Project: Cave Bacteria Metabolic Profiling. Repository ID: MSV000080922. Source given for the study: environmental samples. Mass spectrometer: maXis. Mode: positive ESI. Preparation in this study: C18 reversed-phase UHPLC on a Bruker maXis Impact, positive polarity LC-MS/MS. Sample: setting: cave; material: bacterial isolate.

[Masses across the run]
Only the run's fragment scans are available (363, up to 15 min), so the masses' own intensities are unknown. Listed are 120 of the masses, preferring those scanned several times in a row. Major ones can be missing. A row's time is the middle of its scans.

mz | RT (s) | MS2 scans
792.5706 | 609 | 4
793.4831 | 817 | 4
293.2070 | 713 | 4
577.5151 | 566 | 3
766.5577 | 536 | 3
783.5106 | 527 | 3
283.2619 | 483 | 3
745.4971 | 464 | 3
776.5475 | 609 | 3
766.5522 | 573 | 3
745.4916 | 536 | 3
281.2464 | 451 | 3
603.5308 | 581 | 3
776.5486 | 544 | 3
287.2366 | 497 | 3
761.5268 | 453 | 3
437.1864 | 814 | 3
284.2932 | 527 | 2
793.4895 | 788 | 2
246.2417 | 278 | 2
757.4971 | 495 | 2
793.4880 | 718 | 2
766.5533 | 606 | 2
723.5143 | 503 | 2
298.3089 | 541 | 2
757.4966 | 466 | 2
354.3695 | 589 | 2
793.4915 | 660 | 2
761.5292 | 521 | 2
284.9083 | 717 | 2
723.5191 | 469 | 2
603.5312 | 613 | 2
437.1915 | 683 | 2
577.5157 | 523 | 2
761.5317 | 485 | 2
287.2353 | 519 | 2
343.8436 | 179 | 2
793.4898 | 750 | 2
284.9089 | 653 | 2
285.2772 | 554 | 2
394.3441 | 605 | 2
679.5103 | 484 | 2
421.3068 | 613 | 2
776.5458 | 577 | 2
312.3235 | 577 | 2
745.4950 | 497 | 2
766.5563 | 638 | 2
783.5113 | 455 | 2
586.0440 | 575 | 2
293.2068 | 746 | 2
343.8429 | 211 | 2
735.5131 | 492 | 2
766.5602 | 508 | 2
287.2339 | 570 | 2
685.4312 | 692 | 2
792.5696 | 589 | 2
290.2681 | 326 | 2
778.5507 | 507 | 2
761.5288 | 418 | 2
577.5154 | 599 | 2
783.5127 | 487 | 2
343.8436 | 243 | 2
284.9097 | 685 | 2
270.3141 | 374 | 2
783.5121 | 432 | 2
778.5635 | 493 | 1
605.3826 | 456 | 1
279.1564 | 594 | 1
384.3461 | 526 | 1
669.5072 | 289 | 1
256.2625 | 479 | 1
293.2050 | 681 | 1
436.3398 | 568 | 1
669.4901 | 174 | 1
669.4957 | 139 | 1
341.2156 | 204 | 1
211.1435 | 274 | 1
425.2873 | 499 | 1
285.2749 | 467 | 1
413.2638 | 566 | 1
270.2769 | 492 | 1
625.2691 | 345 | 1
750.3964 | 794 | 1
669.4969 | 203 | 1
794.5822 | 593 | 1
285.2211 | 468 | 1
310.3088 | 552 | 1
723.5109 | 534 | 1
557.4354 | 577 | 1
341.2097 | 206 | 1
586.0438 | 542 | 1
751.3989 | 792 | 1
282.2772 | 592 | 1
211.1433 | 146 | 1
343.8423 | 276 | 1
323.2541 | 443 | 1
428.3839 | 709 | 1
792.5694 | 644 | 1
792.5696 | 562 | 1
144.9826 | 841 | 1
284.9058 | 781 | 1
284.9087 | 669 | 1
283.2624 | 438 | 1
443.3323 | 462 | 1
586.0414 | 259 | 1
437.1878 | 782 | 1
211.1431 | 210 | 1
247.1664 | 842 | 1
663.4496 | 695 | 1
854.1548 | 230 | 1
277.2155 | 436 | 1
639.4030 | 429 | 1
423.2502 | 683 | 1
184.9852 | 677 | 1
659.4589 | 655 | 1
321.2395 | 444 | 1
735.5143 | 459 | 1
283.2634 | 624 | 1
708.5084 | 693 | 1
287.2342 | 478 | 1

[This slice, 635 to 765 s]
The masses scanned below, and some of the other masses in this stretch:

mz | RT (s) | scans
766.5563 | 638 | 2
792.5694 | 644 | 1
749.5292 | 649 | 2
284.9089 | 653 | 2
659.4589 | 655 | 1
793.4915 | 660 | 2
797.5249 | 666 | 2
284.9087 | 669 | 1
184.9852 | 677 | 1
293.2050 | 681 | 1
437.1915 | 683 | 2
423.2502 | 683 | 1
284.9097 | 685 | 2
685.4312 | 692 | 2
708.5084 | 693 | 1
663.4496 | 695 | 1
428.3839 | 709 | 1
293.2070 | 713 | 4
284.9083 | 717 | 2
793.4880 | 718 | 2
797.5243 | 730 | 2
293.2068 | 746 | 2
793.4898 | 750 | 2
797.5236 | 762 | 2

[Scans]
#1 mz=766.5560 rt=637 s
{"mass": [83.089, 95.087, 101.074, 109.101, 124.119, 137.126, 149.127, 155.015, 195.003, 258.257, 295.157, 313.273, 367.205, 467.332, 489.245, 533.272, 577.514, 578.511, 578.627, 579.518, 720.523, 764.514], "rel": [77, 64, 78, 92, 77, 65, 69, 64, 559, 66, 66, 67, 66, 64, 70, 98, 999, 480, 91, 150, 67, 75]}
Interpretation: Best ion formula, uncertain: C40H81NO10P+. Confidence 0.84.
Assigned peaks:
95.087 C7H11+
109.101 C8H13+
195.003 C5H8O6P+
313.273 C19H37O3+
578.511 C36H68NO4+
720.523 C38H75NO9P+

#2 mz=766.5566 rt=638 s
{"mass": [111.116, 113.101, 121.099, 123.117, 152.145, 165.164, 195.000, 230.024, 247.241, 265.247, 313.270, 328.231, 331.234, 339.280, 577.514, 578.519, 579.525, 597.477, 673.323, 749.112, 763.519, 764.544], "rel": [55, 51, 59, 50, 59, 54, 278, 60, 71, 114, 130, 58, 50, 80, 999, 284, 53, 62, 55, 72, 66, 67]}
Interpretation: Fragments are those of a phosphatidylglycerol (or its isomer BMP). Mass fits PG 34:1, C40H77O10P, as [M+NH4]+. Only the total of carbons and double bonds is known.
Assigned peaks:
111.116 C8H15+
123.117 C9H15+
152.145 C10H18N+
165.164 C12H21+
247.241 C18H31+
313.270 C19H37O3+
597.477 C35H65O7+

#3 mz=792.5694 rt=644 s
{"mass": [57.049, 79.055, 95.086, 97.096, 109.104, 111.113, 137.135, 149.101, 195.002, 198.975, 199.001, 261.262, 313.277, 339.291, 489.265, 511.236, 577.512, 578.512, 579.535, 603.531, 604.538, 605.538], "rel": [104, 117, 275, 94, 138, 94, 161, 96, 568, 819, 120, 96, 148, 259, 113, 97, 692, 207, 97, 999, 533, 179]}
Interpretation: Best ion formula, uncertain: C42H83NO10P+. Confidence 0.75.
Assigned peaks:
79.055 C6H7+
95.086 C7H11+
339.291 C21H39O3+
579.535 C37H71O4+
604.538 C35H75NO4P+

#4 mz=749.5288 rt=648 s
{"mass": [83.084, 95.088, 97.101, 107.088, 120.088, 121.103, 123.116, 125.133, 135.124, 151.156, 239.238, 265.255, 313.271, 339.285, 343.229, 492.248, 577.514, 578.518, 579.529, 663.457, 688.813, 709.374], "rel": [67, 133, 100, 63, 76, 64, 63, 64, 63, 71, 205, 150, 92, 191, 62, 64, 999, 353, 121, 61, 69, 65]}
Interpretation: Best ion formula, uncertain: C40H78O10P+.
Assigned peaks:
83.084 C6H11+
97.101 C7H13+
123.116 C9H15+
125.133 C9H17+
239.238 C16H31O+
265.255 C18H33O+
313.271 C19H37O3+
663.457 C35H68O9P+

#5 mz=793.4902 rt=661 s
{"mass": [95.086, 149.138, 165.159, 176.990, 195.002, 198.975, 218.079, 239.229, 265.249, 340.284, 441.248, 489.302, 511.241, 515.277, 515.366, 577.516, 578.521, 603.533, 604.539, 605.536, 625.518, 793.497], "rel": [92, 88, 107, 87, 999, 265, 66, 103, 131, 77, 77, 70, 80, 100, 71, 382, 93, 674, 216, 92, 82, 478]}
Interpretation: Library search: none. No confident formula. Fragments with one fitting formula: 149.138 C5H17N4O+, 95.086 C7H11+.

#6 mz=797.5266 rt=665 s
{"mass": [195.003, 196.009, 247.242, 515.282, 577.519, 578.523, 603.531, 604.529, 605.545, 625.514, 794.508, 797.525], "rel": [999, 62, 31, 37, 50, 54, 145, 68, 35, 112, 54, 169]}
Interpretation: Level 3: C42H79O10P | [M+Na]+ | PG 18:1_18:1 or isomer. Chain lengths come from the fragments; sn-positions and double-bond positions are open.
Assigned peaks:
195.003 C3H9NaO6P+
797.525 precursor

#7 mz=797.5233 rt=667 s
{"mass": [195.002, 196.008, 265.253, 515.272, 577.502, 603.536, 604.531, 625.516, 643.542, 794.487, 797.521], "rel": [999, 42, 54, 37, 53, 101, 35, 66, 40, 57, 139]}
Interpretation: [M+Na]+ of C42H79O10P. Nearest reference: PG 18:1_18:1; the fit is partial.
Assigned peaks:
195.002 C3H9NaO6P+

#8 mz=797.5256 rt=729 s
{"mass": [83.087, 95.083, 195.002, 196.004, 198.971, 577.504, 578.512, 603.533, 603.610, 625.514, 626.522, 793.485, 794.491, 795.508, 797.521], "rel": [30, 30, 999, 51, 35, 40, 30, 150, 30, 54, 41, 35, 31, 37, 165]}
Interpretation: [M+Na]+ of C42H79O10P. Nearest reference: PG 36:2; the fit is partial.
Assigned peaks:
195.002 C3H9NaO6P+

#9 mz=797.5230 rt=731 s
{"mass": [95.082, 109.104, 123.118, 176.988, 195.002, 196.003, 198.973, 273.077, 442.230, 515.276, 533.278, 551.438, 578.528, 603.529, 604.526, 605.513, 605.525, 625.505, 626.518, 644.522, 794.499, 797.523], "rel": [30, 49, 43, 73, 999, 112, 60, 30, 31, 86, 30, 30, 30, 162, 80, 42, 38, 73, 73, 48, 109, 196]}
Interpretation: [M+Na]+ of C42H79O10P. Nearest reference: PG 18:1_18:1; the fit is partial. Chain lengths come from the fragments; sn-positions and double-bond positions are open.
Assigned peaks:
195.002 C3H9NaO6P+
797.523 precursor

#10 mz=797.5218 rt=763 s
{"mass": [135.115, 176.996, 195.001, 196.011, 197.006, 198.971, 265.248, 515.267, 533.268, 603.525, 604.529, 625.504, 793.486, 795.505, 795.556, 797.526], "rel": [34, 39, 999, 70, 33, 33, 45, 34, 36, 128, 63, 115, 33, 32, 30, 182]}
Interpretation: Best ion formula, uncertain: C42H79NaO10P+.
Assigned peaks:
265.248 C16H34NaO+
797.526 precursor

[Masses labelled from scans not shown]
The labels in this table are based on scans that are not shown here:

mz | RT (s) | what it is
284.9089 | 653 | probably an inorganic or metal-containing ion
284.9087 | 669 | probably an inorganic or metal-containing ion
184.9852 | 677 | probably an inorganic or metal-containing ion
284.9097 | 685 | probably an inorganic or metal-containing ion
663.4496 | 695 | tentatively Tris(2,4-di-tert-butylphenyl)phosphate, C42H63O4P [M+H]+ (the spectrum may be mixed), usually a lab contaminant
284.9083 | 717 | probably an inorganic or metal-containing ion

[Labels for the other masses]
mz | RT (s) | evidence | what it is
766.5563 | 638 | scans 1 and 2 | PG 34:1 or its isomer BMP, C40H77O10P [M+NH4]+
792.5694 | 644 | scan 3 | tentatively C42H83NO10P+
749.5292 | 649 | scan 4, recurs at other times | tentatively C40H78O10P+ (perhaps background, or a peak's tail)
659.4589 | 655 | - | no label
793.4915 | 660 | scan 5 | no label
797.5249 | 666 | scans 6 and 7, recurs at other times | tentatively PG 18:1_18:1 or an isomer, C42H79O10P [M+Na]+ (perhaps background, or a peak's tail)
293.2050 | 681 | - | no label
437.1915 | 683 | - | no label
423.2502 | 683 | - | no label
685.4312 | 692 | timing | probably [M+Na]+ of the molecule that gives 663.4496 (tentatively Tris(2,4-di-tert-butylphenyl)phosphate), usually a lab contaminant
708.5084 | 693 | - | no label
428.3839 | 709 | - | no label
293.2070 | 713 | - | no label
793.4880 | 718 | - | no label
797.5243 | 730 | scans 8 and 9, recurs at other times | tentatively PG 36:2 or an isomer, C42H79O10P [M+Na]+ (perhaps background, or a peak's tail)
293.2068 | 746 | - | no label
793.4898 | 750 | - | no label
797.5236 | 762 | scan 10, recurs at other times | tentatively C42H79NaO10P+ (perhaps background, or a peak's tail)

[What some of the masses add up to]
- At 695 s, 2 masses probably come from one molecule, tentatively Tris(2,4-di-tert-butylphenyl)phosphate (C42H63O4P), usually a lab contaminant: 663.4496 [M+H]+ and 685.4312 [M+Na]+.